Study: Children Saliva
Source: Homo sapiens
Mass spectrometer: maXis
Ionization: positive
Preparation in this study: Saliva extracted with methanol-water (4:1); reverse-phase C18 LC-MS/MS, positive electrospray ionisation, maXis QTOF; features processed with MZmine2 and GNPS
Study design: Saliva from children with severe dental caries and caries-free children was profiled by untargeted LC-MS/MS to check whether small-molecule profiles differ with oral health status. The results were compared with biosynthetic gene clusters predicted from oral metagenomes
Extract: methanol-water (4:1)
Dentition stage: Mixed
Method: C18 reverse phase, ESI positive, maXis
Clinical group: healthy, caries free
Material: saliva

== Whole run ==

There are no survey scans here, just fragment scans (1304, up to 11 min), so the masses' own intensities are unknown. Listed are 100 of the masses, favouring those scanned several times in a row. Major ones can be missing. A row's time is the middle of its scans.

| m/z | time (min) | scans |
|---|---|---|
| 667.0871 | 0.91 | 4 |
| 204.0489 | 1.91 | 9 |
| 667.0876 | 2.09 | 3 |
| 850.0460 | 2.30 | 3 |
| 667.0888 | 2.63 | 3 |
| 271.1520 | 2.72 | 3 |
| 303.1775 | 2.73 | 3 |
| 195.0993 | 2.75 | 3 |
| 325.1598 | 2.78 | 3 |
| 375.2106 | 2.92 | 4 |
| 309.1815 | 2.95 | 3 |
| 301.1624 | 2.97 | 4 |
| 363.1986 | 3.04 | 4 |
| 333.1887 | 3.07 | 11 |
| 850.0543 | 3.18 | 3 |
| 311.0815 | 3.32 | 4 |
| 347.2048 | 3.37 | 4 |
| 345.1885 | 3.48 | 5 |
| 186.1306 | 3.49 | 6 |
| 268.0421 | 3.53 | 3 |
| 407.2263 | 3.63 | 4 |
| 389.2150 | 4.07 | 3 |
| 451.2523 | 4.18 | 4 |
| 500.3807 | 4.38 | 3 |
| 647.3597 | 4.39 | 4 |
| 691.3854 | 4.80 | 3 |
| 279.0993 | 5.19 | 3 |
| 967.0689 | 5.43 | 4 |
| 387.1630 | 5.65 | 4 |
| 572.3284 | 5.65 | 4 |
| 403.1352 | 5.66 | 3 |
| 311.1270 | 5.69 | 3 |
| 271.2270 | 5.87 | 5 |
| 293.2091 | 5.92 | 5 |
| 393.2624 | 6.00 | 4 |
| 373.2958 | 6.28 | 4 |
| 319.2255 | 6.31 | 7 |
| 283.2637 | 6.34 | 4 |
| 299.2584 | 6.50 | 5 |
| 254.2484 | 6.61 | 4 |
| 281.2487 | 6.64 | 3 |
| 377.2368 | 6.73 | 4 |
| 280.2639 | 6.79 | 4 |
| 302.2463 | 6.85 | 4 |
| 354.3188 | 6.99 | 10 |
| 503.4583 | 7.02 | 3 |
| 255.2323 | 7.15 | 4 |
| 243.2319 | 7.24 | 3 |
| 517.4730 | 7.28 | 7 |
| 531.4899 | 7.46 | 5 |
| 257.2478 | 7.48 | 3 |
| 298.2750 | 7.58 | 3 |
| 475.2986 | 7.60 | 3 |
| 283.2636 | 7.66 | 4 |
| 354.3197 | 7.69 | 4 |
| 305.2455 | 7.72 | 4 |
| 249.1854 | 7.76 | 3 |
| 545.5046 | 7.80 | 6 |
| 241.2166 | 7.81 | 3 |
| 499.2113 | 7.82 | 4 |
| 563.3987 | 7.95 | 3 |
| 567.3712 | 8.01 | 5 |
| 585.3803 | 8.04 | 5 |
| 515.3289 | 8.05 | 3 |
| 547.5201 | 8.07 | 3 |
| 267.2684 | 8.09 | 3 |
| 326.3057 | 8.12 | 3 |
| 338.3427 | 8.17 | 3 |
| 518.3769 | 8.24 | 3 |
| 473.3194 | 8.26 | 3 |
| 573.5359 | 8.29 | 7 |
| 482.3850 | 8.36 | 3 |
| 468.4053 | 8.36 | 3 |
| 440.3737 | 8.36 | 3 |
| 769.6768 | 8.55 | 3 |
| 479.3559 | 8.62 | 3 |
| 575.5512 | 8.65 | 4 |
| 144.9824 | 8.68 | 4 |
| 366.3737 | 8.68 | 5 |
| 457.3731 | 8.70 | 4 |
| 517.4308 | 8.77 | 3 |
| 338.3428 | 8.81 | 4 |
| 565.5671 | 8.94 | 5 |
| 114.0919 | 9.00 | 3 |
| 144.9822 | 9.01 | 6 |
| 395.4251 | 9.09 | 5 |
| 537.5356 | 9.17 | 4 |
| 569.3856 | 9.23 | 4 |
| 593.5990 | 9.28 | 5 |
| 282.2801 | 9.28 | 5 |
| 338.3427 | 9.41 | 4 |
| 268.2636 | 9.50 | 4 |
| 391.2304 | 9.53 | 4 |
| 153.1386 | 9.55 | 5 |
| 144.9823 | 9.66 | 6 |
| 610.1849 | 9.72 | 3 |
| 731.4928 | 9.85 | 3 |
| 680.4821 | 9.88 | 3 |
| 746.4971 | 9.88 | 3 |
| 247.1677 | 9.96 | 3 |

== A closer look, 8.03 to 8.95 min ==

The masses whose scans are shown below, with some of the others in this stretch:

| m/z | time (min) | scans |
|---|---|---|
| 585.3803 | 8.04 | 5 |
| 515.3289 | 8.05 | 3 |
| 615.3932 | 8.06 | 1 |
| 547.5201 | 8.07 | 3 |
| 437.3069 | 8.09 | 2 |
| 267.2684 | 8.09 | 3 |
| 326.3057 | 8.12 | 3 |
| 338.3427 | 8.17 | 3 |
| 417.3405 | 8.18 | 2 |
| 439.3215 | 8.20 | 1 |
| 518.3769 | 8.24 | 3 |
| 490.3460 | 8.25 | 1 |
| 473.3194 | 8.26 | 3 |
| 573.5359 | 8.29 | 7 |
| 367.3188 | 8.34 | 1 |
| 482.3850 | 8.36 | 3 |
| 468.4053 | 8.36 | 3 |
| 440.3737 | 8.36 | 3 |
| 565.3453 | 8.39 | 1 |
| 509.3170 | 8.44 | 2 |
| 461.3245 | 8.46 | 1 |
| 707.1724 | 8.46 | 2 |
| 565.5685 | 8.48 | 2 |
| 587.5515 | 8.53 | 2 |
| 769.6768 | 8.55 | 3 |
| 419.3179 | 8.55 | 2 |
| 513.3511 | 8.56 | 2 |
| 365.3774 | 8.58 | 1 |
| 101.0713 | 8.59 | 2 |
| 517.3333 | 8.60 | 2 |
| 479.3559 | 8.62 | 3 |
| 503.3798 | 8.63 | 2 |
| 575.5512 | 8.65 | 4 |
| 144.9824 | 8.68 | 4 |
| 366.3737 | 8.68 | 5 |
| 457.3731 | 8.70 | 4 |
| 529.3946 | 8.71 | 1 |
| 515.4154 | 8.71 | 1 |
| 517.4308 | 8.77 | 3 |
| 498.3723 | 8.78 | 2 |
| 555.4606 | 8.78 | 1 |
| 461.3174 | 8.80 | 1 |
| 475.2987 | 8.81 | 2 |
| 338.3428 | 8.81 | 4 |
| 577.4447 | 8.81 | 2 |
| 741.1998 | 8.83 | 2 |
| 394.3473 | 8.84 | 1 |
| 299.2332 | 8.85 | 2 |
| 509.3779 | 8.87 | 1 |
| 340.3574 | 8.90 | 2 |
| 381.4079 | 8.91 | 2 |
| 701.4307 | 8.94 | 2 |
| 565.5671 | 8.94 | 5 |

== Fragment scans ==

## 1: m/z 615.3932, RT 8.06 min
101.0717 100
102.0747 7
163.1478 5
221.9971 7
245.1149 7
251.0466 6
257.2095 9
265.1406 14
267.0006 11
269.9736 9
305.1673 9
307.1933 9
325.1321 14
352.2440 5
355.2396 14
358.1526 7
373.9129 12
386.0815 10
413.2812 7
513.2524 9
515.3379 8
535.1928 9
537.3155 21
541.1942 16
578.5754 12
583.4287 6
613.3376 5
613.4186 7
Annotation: Fragments with one fitting formula: 163.1478 C12H19+, 101.0717 C4H9N2O+.

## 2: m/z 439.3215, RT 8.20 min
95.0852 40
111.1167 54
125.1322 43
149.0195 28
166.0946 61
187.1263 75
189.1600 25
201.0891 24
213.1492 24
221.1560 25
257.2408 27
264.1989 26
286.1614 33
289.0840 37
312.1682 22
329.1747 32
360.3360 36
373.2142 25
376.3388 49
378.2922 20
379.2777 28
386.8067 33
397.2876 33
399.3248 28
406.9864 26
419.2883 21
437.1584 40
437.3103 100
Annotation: Best ion formula, uncertain: C27H44NaO3+. Another ion of the same compound would help confirm this.

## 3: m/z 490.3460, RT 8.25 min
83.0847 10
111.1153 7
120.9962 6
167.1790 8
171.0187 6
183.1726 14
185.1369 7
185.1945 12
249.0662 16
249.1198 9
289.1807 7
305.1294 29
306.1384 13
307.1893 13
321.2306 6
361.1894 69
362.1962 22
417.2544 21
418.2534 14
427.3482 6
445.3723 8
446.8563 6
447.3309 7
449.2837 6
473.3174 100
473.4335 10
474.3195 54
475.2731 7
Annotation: Best ion formula, uncertain: C31H44N3O2+. This scan alone may not settle the call. Confidence 0.78.
Peaks:
- m/z 83.0847 C6H11+
- m/z 167.1790 C12H23+
- m/z 249.0662 C15H9N2O2+
- m/z 305.1294 C19H17N2O2+
- m/z 321.2306 C22H29N2+
- m/z 361.1894 C23H25N2O2+
- m/z 362.1962 C23H26N2O2+•
- m/z 417.2544 C27H33N2O2+
- m/z 473.3174 C31H41N2O2+

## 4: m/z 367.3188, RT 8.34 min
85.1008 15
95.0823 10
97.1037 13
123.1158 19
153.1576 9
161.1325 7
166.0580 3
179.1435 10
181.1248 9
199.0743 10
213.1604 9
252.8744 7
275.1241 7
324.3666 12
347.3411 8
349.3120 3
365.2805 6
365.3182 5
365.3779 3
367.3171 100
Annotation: Fragments with one fitting formula: 161.1325 C12H17+, 85.1008 C6H13+.

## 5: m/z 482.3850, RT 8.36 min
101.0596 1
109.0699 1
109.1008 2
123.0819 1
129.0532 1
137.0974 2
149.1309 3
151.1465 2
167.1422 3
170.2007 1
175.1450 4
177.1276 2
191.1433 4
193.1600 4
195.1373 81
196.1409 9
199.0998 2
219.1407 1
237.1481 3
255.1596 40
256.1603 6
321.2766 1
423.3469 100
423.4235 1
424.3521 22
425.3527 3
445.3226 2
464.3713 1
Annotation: Best ion formula, uncertain: C28H52NO5+. Confidence 0.77.
Peaks:
- m/z 191.1433 C13H19O+
- m/z 195.1373 C12H19O2+
- m/z 255.1596 C14H23O4+
- m/z 423.3469 C26H47O4+

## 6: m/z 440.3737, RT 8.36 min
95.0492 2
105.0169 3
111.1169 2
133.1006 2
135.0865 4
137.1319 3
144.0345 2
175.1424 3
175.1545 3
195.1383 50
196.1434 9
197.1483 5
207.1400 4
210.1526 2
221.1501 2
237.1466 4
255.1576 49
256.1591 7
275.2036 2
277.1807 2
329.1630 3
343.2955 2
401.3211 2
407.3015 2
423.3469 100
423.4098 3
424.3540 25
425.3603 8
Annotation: Composition C26H50NO4+; not identified further. Confidence 0.99.
Peaks:
- m/z 195.1383 C12H19O2+
- m/z 255.1576 C14H23O4+
- m/z 423.3469 C26H47O4+

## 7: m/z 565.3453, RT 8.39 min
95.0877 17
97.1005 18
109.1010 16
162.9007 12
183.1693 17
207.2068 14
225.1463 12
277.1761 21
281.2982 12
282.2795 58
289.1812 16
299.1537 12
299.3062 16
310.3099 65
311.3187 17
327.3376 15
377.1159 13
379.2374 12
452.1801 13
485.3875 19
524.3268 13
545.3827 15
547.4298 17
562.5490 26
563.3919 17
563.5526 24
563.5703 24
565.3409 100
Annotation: Losses from the precursor: SO3 to 485.3875. Fragments with one fitting formula: 109.1010 C8H13+, 97.1005 C7H13+.

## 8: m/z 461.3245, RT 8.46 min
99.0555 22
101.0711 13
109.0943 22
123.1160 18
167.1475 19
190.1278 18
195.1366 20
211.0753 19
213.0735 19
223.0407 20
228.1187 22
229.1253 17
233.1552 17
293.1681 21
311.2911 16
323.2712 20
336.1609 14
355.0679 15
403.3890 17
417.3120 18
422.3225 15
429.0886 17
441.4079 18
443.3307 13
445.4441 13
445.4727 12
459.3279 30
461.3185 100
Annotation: Fragments with one fitting formula: 101.0711 C4H9N2O+, 99.0555 C4H7N2O+.

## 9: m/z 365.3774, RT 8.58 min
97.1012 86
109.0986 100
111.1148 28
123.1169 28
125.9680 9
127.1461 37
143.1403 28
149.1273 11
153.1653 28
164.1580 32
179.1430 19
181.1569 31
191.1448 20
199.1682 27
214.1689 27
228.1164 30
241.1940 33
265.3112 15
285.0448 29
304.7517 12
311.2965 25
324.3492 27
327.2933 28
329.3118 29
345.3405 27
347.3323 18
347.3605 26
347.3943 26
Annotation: Fragments with one fitting formula: 149.1273 C6H17N2O2+, 123.1169 C9H15+, 97.1012 C7H13+.

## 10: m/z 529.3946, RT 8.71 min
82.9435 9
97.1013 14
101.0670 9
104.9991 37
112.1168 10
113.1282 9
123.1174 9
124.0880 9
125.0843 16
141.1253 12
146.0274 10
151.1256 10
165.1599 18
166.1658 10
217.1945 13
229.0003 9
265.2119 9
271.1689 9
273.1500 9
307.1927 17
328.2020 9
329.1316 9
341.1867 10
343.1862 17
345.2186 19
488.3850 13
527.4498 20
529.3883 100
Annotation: Fragments with one fitting formula: 123.1174 C9H15+, 97.1013 C7H13+.

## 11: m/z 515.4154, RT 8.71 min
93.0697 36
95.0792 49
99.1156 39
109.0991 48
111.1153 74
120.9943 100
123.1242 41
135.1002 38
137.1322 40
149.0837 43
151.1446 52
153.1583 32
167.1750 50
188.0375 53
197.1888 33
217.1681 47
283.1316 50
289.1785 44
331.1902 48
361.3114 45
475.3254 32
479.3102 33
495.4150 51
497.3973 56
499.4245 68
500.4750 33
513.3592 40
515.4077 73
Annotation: Fragments with one fitting formula: 137.1322 C10H17+, 93.0697 C7H9+.

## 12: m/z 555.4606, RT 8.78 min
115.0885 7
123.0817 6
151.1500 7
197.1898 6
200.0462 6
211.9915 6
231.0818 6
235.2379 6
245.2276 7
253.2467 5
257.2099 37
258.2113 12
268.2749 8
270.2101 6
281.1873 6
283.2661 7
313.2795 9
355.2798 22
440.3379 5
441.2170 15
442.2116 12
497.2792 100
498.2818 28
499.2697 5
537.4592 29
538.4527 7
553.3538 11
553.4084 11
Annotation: Best ion formula, uncertain: C33H63O6+. Some main peaks are unassigned, so the spectrum may be mixed.

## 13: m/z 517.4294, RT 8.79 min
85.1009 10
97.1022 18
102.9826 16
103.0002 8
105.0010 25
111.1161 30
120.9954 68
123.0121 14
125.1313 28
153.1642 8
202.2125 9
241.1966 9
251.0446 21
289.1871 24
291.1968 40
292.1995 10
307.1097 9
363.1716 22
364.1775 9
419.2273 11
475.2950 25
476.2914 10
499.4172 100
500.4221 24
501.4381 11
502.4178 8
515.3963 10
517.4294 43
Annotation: Best ion formula, uncertain: C33H57O4+. This scan alone may not settle the call.

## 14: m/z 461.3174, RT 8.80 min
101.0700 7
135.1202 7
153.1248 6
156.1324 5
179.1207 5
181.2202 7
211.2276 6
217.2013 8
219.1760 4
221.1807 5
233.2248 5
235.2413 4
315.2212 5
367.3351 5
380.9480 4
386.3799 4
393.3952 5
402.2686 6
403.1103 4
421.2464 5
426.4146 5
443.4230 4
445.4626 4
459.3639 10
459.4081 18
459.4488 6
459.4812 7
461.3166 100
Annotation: Composition C26H47NaO3P+; not identified further. Another ion of the same compound would help confirm this.

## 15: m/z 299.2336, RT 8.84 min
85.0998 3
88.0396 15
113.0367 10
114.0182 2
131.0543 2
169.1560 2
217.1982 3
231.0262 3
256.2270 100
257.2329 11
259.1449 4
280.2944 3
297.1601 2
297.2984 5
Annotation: Losses from the precursor: HNCO to 256.2270. Fragments with one fitting formula: 88.0396 C3H6NO2+. Ranked ion formulas (unconfirmed): C16H31N2O3+, score 0.48.

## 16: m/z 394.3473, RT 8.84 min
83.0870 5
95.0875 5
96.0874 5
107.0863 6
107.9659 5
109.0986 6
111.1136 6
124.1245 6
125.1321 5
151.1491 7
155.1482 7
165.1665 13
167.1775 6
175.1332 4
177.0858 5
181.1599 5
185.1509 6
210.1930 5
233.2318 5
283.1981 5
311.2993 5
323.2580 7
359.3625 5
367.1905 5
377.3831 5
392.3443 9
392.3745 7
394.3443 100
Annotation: Fragments with one fitting formula: 151.1491 C11H19+, 125.1321 C9H17+, 107.0863 C8H11+.

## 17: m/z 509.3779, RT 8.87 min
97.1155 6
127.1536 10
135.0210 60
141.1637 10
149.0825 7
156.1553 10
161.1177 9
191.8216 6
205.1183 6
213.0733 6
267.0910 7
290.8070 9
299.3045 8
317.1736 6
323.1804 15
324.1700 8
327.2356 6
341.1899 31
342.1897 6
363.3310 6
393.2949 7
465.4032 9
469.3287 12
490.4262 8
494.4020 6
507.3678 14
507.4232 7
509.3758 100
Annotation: Fragments with one fitting formula: 161.1177 C8H17O3+, 141.1637 C10H21+.

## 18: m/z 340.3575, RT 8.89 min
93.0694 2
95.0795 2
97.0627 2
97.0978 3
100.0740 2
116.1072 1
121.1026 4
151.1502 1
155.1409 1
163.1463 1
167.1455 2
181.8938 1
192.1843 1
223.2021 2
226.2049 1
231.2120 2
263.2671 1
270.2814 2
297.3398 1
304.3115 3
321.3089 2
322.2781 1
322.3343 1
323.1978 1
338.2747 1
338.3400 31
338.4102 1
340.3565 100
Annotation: Best ion formula, uncertain: C22H46NO+.

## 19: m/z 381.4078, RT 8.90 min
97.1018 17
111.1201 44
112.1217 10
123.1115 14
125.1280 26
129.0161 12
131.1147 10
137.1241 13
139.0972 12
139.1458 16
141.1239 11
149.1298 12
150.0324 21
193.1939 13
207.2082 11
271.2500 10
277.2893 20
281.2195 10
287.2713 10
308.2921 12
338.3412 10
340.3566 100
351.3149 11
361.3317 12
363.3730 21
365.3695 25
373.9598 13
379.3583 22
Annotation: Best ion formula, uncertain: C26H53O+. This scan alone may not settle the call. Some main peaks are unassigned, so the spectrum may be mixed.

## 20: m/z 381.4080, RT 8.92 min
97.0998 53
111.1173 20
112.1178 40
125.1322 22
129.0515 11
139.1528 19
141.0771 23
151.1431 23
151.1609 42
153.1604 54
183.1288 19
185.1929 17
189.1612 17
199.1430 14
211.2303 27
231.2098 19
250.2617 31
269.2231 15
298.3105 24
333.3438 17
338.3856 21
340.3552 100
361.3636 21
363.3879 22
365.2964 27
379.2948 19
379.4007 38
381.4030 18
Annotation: Best ion formula, uncertain: C26H53O+. This scan alone may not settle the call. Some main peaks are unassigned, so the spectrum may be mixed.

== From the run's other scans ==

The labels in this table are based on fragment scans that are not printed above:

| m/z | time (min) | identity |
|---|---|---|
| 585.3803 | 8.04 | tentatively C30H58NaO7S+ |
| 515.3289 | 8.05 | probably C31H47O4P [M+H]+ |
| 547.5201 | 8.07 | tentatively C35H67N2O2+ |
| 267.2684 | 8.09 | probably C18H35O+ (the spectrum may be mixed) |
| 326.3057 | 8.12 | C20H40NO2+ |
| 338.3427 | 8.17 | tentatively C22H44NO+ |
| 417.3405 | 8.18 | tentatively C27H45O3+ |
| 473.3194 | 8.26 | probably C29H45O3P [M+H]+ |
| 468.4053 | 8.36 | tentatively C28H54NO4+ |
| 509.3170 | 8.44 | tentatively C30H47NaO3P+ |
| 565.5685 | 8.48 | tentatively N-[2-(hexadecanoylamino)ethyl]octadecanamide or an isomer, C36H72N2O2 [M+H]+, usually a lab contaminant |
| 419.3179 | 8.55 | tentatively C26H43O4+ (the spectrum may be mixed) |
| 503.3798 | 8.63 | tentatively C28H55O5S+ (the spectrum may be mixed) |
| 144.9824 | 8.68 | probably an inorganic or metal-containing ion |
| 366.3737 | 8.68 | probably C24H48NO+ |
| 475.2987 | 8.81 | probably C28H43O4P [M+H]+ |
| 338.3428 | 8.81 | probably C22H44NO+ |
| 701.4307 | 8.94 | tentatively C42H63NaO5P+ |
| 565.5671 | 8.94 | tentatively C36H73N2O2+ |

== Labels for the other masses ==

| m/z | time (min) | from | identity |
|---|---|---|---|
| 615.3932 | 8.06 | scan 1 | unassigned |
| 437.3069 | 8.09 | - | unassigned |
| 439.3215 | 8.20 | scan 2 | tentatively C27H44NaO3+ |
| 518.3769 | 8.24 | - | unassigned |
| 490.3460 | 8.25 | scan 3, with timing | tentatively C31H44N3O2+, though it may just be [M+NH4]+ of the molecule that gives 473.3194 (C29H45O3P) |
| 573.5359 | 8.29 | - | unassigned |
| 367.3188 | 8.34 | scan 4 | unassigned |
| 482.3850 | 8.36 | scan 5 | tentatively C28H52NO5+ |
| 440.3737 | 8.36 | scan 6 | C26H50NO4+ |
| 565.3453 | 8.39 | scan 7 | unassigned |
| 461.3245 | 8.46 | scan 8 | unassigned |
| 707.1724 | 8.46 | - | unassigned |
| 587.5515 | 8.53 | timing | probably [M+Na]+ of the molecule that gives 565.5685 (tentatively N-[2-(hexadecanoylamino)ethyl]octadecanamide or an isomer), usually a lab contaminant |
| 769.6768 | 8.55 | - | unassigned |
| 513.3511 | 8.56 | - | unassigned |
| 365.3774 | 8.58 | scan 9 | unassigned |
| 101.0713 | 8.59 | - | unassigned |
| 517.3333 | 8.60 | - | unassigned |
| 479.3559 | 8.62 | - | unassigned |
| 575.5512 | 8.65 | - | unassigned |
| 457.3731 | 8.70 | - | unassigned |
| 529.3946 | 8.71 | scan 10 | unassigned |
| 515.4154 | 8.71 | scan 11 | unassigned |
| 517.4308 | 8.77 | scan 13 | tentatively C33H57O4+ |
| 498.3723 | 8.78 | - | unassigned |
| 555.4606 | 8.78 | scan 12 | tentatively C33H63O6+ (the spectrum may be mixed) |
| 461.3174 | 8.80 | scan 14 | probably C26H47NaO3P+ |
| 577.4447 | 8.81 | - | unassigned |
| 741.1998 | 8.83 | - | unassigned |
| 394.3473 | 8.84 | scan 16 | unassigned |
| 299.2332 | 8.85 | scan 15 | unassigned |
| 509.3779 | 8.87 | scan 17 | unassigned |
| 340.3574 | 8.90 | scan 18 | tentatively C22H46NO+ |
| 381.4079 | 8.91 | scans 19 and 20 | tentatively C26H53O+ (the spectrum may be mixed) |

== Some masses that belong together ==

- At 8.48 min, 2 masses probably come from one molecule, tentatively N-[2-(hexadecanoylamino)ethyl]octadecanamide or an isomer (C36H72N2O2), usually a lab contaminant: 565.5685 [M+H]+ and 587.5515 [M+Na]+.